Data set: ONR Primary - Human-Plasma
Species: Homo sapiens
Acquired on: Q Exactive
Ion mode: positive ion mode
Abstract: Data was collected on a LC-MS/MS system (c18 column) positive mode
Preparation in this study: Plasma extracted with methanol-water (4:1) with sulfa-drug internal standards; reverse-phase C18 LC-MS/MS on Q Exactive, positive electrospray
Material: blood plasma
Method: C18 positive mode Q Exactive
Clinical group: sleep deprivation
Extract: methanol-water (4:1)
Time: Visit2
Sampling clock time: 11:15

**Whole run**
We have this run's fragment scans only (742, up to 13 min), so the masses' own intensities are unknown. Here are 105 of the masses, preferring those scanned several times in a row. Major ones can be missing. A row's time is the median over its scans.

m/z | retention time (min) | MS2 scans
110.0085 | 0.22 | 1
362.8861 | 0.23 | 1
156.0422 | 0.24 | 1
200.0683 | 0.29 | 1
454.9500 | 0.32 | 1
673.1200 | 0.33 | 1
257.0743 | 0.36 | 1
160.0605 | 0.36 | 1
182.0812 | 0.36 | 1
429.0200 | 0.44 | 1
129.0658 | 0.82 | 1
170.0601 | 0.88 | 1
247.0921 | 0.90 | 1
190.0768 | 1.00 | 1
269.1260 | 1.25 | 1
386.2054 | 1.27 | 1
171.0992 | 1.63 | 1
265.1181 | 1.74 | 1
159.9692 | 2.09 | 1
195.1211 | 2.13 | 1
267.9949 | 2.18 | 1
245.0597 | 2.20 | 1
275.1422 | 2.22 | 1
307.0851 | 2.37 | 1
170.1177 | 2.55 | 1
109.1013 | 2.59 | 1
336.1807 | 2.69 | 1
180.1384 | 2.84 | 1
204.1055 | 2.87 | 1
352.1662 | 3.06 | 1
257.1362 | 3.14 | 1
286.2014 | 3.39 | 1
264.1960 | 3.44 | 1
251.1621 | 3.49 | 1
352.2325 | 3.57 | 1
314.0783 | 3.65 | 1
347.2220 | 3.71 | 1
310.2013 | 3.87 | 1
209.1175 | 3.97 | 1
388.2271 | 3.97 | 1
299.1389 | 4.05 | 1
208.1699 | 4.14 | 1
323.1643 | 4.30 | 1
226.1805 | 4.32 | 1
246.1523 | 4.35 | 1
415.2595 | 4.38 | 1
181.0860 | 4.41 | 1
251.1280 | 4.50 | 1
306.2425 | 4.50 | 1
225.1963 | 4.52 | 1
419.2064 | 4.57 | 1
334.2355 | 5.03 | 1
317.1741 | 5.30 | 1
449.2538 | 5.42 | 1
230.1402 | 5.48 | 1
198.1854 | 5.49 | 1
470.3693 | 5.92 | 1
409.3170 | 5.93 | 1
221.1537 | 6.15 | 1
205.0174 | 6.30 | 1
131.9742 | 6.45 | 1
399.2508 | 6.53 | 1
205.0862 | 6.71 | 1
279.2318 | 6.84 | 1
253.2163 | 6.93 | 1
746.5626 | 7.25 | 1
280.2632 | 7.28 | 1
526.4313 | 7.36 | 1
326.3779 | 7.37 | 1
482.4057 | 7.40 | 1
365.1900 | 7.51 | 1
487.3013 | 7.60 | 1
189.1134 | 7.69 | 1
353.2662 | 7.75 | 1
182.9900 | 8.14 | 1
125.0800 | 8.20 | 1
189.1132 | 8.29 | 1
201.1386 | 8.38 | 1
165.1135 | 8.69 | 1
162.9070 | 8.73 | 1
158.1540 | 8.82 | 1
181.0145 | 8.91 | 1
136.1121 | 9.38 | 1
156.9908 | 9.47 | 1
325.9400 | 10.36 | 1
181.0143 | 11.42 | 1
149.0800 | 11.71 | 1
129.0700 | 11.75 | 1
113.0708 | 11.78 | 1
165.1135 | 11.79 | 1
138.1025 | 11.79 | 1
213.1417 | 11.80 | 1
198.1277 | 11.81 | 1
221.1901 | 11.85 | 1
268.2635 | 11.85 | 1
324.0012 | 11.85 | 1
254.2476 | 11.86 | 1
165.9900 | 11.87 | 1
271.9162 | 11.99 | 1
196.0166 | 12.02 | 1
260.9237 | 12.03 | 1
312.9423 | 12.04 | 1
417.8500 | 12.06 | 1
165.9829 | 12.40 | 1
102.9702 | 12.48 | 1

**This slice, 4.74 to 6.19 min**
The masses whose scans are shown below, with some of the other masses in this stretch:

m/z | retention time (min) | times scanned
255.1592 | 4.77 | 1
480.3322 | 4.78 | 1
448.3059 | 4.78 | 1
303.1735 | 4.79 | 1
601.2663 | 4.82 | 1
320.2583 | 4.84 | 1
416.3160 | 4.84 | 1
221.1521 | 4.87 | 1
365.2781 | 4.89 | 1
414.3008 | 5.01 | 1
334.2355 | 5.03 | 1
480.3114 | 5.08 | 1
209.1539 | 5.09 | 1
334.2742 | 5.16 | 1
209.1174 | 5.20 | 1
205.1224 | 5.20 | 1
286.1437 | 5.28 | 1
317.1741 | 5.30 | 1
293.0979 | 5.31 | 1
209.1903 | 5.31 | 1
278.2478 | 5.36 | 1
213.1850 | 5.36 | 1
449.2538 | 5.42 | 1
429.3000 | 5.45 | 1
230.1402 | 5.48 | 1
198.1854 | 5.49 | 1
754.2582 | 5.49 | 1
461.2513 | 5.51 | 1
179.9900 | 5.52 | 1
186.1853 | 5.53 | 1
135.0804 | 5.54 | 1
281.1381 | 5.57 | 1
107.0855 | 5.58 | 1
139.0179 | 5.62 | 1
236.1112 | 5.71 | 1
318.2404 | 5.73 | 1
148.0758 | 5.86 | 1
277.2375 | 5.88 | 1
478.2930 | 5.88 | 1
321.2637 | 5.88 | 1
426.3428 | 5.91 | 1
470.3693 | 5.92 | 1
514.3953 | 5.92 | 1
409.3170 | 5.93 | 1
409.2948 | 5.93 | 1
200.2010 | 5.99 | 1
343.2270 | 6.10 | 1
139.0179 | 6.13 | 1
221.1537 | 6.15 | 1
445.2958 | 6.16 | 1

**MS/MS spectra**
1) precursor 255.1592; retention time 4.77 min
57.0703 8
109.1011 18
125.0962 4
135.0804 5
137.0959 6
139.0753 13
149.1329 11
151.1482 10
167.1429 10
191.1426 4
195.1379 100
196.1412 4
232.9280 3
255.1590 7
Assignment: C14H23O4+; most likely C14H22O4 as [M+H]+. No structure assigned. Confidence 0.91.
Peak formulas, by exact mass: 57.0703: C4H9+ loss of C10H14O4 | 109.1011: C8H13+ loss of C6H10O4 | 135.0804: C9H11O+ loss of C5H12O3 | 137.0959: C9H13O+ loss of C5H10O3 | 139.0753: C8H11O2+ loss of C6H12O2 | 149.1329: C11H17+ loss of C3H6O4 | 151.1482: C11H19+ loss of C3H4O4 | 167.1429: C11H19O+ loss of C3H4O3 | 191.1426: C13H19O+ loss of CH2O2 + H2O | 195.1379: C12H19O2+ loss of C2H4O2 | 255.1590: precursor

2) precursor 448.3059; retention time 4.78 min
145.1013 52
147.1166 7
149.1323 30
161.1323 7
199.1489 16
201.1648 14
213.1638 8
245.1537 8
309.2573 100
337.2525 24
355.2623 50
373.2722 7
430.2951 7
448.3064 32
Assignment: Composition C26H42NO5+; not identified further. Confidence 1.00. Likely class: Steroids and steroid derivatives.
Peak formulas, by exact mass: 145.1013: C11H13+ | 147.1166: C11H15+ | 149.1323: C11H17+ | 161.1323: C12H17+ | 199.1489: C15H19+ | 201.1648: C15H21+ | 213.1638: C16H21+ | 245.1537: C16H21O2+ | 309.2573: C23H33+ loss of C3H9NO5 | 337.2525: C24H33O+ | 355.2623: C24H35O2+ loss of C2H7NO3 | 430.2951: C26H40NO4+ loss of H2O | 448.3064: precursor

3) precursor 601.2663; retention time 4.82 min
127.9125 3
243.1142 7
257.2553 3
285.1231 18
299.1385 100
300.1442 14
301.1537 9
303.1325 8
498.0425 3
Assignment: Composition C33H37N4O7+; not identified further. Confidence 0.95. Likely class: Tetrapyrroles and derivatives.
Peak formulas, by exact mass: 285.1231: C16H17N2O3+ | 299.1385: C17H19N2O3+ | 301.1537: C17H21N2O3+

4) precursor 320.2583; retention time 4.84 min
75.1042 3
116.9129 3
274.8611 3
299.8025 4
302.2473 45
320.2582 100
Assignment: Composition C20H34NO2+; not identified further. Confidence 0.99.
Peak formulas, by exact mass: 302.2473: C20H32NO+ loss of H2O | 320.2582: precursor

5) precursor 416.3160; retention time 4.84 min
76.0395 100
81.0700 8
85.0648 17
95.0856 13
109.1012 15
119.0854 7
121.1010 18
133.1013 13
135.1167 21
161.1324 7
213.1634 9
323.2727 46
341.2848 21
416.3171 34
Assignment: Composition C26H42NO3+; not identified further. Confidence 1.00. Likely class: Steroids and steroid derivatives.
Peak formulas, by exact mass: 76.0395: C2H6NO2+ | 81.0700: C6H9+ | 85.0648: C5H9O+ | 95.0856: C7H11+ | 109.1012: C8H13+ | 119.0854: C9H11+ | 121.1010: C9H13+ | 133.1013: C10H13+ | 135.1167: C10H15+ | 161.1324: C12H17+ | 213.1634: C16H21+ | 323.2727: C24H35+ loss of C2H7NO3 | 341.2848: C24H37O+ loss of C2H5NO2 | 416.3171: precursor

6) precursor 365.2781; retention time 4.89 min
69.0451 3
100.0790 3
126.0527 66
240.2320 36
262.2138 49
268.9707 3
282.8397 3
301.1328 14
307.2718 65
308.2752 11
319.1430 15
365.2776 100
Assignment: [M+Na]+ of C19H38N2O3: Lauramidopropyl betaine, CCCCCCCCCCCC(=O)NCCC[N+](C)(C)CC(=O)[O-], or an isomer much like it. Confidence 0.92. Likely class: Carboxylic acids and derivatives.
Peak formulas, by exact mass: 69.0451: C3H5N2+ | 126.0527: C4H9NNaO2+ | 240.2320: C15H30NO+ loss of C4H8NNaO2 | 262.2138: C15H29NNaO+ loss of C4H9NO2 | 307.2718: C17H36N2NaO+ loss of C2H2O2 | 365.2776: precursor

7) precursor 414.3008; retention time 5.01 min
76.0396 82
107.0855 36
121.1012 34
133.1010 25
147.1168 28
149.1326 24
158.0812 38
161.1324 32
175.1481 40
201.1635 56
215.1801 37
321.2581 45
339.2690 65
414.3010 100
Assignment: Putatively Glycoursodeoxycholic acid (C26H43NO5, [M+H-2H2O]+): CC(CCC(=O)NCC(=O)O)C1CCC2C3C(O)CC4CC(O)CCC4(C)C3CCC12C. (Steroids and steroid derivatives).
Peak formulas, by exact mass: 76.0396: C2H6NO2+ | 107.0855: C8H11+ | 121.1012: C9H13+ | 133.1010: C10H13+ | 147.1168: C11H15+ | 149.1326: C11H17+ | 158.0812: C7H12NO3+ (*C(C)CCC(=O)NCC(=O)O) | 161.1324: C12H17+ | 175.1481: C13H19+ | 201.1635: C15H21+ | 215.1801: C16H23+ loss of C10H17NO3 | 321.2581: C24H33+ loss of C2H7NO3 | 339.2690: C24H35O+ loss of C2H5NO2 | 414.3010: precursor

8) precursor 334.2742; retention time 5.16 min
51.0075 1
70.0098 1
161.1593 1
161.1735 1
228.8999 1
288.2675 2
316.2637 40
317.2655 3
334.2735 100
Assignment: Composition C21H36NO2+; not identified further. Confidence 1.00.
Peak formulas, by exact mass: 316.2637: C21H34NO+ loss of H2O | 334.2735: precursor

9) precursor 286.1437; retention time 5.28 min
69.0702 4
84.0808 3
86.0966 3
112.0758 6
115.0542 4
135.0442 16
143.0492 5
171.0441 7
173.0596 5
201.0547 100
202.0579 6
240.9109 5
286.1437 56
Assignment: Level 2: Piperine | C17H19NO3 | [M+H]+ | O=C(C=CC=Cc1ccc2c(c1)OCO2)N1CCCCC1. (Alkaloids and derivatives).
Peak formulas, by exact mass: 69.0702: C5H9+ | 84.0808: C5H10N+ tetrahydropyridinium (piperidine type) | 86.0966: C5H12N+ (*N1CCCCC1) | 112.0758: C6H10NO+ (*C(=O)N1CCCCC1) | 115.0542: C9H7+ loss of C8H13NO3 | 135.0442: C8H7O2+ loss of C9H13NO | 143.0492: C10H7O+ loss of C7H13NO2 | 171.0441: C11H7O2+ loss of C6H13NO | 173.0596: C11H9O2+ (*C=CC=Cc1ccc2c(c1)OCO2) | 201.0547: C12H9O3+ (*C(=O)C=CC=Cc1ccc2c(c1)OCO2) | 286.1437: precursor

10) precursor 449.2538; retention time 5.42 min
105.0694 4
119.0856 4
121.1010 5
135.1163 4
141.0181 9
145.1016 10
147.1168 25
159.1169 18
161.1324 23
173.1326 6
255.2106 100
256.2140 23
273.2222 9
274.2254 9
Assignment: Composition C25H37O7+; not identified further. Confidence 0.99. Likely class: Steroids and steroid derivatives.
Peak formulas, by exact mass: 105.0694: C8H9+ | 119.0856: C9H11+ | 121.1010: C9H13+ | 135.1163: C10H15+ | 141.0181: C6H5O4+ | 145.1016: C11H13+ | 147.1168: C11H15+ | 159.1169: C12H15+ | 161.1324: C12H17+ | 173.1326: C13H17+ | 255.2106: C19H27+ loss of C6H10O7 | 273.2222: C19H29O+ loss of C6H8O6

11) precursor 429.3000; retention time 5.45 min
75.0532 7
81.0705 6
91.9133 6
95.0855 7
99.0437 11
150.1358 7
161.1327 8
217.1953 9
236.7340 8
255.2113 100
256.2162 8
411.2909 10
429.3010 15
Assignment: Composition C27H41O4+; not identified further. Confidence 0.99.
Peak formulas, by exact mass: 81.0705: C6H9+ | 95.0855: C7H11+ | 99.0437: C5H7O2+ | 161.1327: C12H17+ | 217.1953: C16H25+ | 255.2113: C19H27+ loss of C8H14O4 | 429.3010: precursor

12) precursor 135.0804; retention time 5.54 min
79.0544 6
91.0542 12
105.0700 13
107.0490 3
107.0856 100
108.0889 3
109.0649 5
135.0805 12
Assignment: Composition C9H11O+; not identified further. Confidence 1.00. Likely class: Benzene and substituted derivatives.
Peak formulas, by exact mass: 79.0544: C6H7+ loss of C3H4O | 91.0542: C7H7+ loss of C2H4O | 105.0700: C8H9+ loss of CH2O | 107.0856: C8H11+ loss of CO | 109.0649: C7H9O+ loss of C2H2 | 135.0805: precursor

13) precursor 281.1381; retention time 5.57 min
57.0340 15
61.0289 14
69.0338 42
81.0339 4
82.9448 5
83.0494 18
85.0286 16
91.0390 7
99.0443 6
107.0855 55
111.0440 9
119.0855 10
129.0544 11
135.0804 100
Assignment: Composition C15H21O5+; not identified further. Confidence 1.00.
Peak formulas, by exact mass: 57.0340: C3H5O+ | 61.0289: C2H5O2+ | 69.0338: C4H5O+ | 83.0494: C5H7O+ loss of C10H14O4 | 85.0286: C4H5O2+ loss of C11H16O3 | 91.0390: C3H7O3+ loss of C12H14O2 | 99.0443: C5H7O2+ loss of C10H14O3 | 107.0855: C8H11+ loss of C7H10O5 | 111.0440: C6H7O2+ loss of C9H14O3 | 119.0855: C9H11+ loss of C6H10O5 | 129.0544: C6H9O3+ loss of C9H12O2 | 135.0804: C9H11O+ loss of C6H10O4
Chance of each structure for C15H22O6 [M+H-H2O]+: Cc1ccc(C2OC(CO)C(O)C(C(O)CO)O2)cc1C 0.27 | Cc1ccc(C2OCC(O)C(C(O)C(O)CO)O2)cc1C 0.09 | Cc1ccc(C2OCC(O)C(C(O)C(O)CO)O2)c(C)c1 0.07 | none of these 0.57

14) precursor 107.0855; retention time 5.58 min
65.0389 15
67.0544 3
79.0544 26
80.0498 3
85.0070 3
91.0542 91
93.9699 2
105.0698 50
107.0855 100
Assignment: Composition C8H11+; not identified further. Confidence 1.00.
Peak formulas, by exact mass: 65.0389: C5H5+ loss of C3H6 | 79.0544: C6H7+ loss of C2H4 | 91.0542: C7H7+ loss of CH4 | 107.0855: precursor

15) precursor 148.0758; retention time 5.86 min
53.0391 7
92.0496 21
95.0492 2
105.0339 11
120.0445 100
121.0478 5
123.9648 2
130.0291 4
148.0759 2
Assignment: Composition C9H10NO+; not identified further. Confidence 1.00.
Peak formulas, by exact mass: 53.0391: C4H5+ loss of C5H5NO | 92.0496: C6H6N+ loss of C3H4O | 105.0339: C7H5O+ loss of C2H5N | 120.0445: C7H6NO+ loss of C2H4 | 148.0759: precursor

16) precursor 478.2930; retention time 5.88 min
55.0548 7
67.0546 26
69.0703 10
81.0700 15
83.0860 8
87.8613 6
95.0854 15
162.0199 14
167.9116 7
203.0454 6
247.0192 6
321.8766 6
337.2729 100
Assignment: Level 3: LPE 18:2 | C23H44NO7P | [M+H]+.
Peak formulas, by exact mass: 55.0548: C4H7+ | 67.0546: C5H7+ | 69.0703: C5H9+ | 81.0700: C6H9+ | 83.0860: C6H11+ | 95.0854: C7H11+ | 337.2729: C21H37O3+ loss of C2H8NO4P

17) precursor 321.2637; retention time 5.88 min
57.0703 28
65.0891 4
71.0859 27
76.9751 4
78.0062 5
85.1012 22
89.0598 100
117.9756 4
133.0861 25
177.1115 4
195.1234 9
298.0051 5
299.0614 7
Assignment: C17H37O5+; most likely C17H36O5 as [M+H]+. No structure assigned. Confidence 0.98. Likely class: Organooxygen compounds.
Peak formulas, by exact mass: 57.0703: C4H9+ | 71.0859: C5H11+ | 85.1012: C6H13+ | 195.1234: C8H19O5+ loss of C9H18

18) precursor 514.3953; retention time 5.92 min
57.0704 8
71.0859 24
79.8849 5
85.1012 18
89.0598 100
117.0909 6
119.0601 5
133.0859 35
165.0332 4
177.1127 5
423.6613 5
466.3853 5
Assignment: C25H56NO9+; most likely C25H52O9 as [M+NH4]+. No structure assigned. Confidence 0.95. Likely class: Organooxygen compounds.
Peak formulas, by exact mass: 57.0704: C4H9+ | 71.0859: C5H11+ | 85.1012: C6H13+ | 89.0598: C4H9O2+ | 117.0909: C6H13O2+ | 133.0859: C6H13O3+ | 177.1127: C8H17O4+
Chance of each structure for C25H52O9 [M+NH4]+: CCCCCCCCCOCCOCCOCCOCCOCCOCCOCCOCCO 0.46 | CC(C)CCCCCCOCCOCCOCCOCCOCCOCCOCCOCCO (in silico) 0.03 | none of these 0.51

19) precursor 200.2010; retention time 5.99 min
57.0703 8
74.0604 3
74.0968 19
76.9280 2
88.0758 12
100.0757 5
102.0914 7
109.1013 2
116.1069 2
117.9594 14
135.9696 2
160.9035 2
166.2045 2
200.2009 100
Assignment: C12H26NO+; most likely C12H25NO as [M+H]+. No structure assigned. Confidence 0.98. Likely class: Fatty Acyls.
Peak formulas, by exact mass: 57.0703: C4H9+ loss of C8H17NO | 74.0604: C3H8NO+ loss of C9H18 | 74.0968: C4H12N+ loss of C8H14O | 88.0758: C4H10NO+ loss of C8H16 | 100.0757: C5H10NO+ loss of C7H16 | 102.0914: C5H12NO+ loss of C7H14 | 109.1013: C8H13+ | 116.1069: C6H14NO+ loss of C6H12 | 200.2009: precursor
Chance of each structure for C12H25NO [M+H]+: N,N-diethyloctanamide, CCCCCCCC(=O)N(CC)CC 0.09 | Dodecanamide, CCCCCCCCCCCC(N)=O 0.07 | none of these 0.84

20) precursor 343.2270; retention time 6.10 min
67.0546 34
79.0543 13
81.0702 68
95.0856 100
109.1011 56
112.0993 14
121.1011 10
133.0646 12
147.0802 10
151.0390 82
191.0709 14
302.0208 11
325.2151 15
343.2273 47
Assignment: Composition C22H31O3+; not identified further. Confidence 1.00.
Peak formulas, by exact mass: 67.0546: C5H7+ | 79.0543: C6H7+ | 81.0702: C6H9+ | 95.0856: C7H11+ | 109.1011: C8H13+ | 121.1011: C9H13+ | 133.0646: C9H9O+ | 147.0802: C10H11O+ loss of C12H20O2 | 151.0390: C8H7O3+ loss of C14H24 | 191.0709: C11H11O3+ loss of C11H20 | 343.2273: precursor

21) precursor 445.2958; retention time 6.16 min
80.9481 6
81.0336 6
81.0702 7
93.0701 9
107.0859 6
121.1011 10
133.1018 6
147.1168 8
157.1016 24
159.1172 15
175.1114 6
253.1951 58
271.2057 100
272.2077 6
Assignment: C27H41O5+; most likely C27H40O5 as [M+H]+. No structure assigned. Confidence 0.94. Likely class: Steroids and steroid derivatives.
Peak formulas, by exact mass: 81.0336: C5H5O+ | 81.0702: C6H9+ | 93.0701: C7H9+ | 107.0859: C8H11+ | 121.1011: C9H13+ | 133.1018: C10H13+ | 147.1168: C11H15+ | 157.1016: C12H13+ | 159.1172: C12H15+ | 175.1114: C12H15O+ | 253.1951: C19H25+ loss of C8H16O5 | 271.2057: C19H27O+ loss of C8H14O4

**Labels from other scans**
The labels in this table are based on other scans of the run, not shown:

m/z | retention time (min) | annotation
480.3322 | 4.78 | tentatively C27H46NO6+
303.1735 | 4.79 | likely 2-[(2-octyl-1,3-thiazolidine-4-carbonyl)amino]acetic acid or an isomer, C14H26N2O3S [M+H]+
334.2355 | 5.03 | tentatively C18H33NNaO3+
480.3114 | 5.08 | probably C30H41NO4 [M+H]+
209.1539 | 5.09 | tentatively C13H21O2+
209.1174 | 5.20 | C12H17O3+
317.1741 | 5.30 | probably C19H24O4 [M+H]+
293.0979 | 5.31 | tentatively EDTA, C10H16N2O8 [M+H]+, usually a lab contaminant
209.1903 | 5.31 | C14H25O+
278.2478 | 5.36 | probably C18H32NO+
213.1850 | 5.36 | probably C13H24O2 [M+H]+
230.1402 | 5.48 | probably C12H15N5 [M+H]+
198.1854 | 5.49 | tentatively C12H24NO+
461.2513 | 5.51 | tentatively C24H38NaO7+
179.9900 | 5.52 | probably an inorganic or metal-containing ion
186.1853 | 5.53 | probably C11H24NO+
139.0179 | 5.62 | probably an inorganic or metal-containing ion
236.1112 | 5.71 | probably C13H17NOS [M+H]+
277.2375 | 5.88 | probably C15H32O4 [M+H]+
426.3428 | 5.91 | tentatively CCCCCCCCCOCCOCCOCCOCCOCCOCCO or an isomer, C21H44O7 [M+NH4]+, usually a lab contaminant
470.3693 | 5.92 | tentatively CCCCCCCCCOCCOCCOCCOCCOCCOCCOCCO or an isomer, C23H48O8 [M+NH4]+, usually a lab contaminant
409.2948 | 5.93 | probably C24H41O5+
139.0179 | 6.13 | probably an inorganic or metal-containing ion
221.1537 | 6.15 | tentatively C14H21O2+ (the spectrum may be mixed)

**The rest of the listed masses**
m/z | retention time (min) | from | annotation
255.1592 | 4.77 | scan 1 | probably C14H22O4 [M+H]+
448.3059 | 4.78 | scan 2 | C26H42NO5+
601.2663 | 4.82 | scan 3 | C33H37N4O7+
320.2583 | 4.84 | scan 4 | C20H34NO2+
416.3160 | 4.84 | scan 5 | C26H42NO3+
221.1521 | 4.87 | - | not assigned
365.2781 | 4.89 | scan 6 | Lauramidopropyl betaine or an isomer, C19H38N2O3 [M+Na]+, usually a lab contaminant
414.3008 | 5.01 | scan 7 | putatively Glycoursodeoxycholic acid, C26H43NO5 [M+H-2H2O]+
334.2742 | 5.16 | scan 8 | C21H36NO2+
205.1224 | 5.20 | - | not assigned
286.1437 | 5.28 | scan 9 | putatively Piperine, C17H19NO3 [M+H]+
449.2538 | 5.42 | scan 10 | C25H37O7+
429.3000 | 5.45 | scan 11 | C27H41O4+
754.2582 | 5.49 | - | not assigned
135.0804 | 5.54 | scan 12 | C9H11O+
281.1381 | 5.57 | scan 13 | C15H21O5+
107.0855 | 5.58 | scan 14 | C8H11+
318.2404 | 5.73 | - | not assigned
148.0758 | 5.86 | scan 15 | C9H10NO+
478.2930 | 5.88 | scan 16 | LPE 18:2, C23H44NO7P [M+H]+
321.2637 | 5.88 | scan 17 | probably C17H36O5 [M+H]+
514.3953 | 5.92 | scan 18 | probably C25H52O9 [M+NH4]+
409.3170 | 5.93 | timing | probably [M+H]+ of the molecule that gives 426.3428 (tentatively CCCCCCCCCOCCOCCOCCOCCOCCOCCO or an isomer), usually a lab contaminant
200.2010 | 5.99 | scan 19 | probably C12H25NO [M+H]+
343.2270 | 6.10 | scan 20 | C22H31O3+
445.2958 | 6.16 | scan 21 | probably C27H40O5 [M+H]+

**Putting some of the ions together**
- At 5.91 min, 2 masses probably come from one molecule, tentatively CCCCCCCCCOCCOCCOCCOCCOCCOCCO or an isomer (C21H44O7), usually a lab contaminant: 426.3428 [M+NH4]+ and 409.3170 [M+H]+.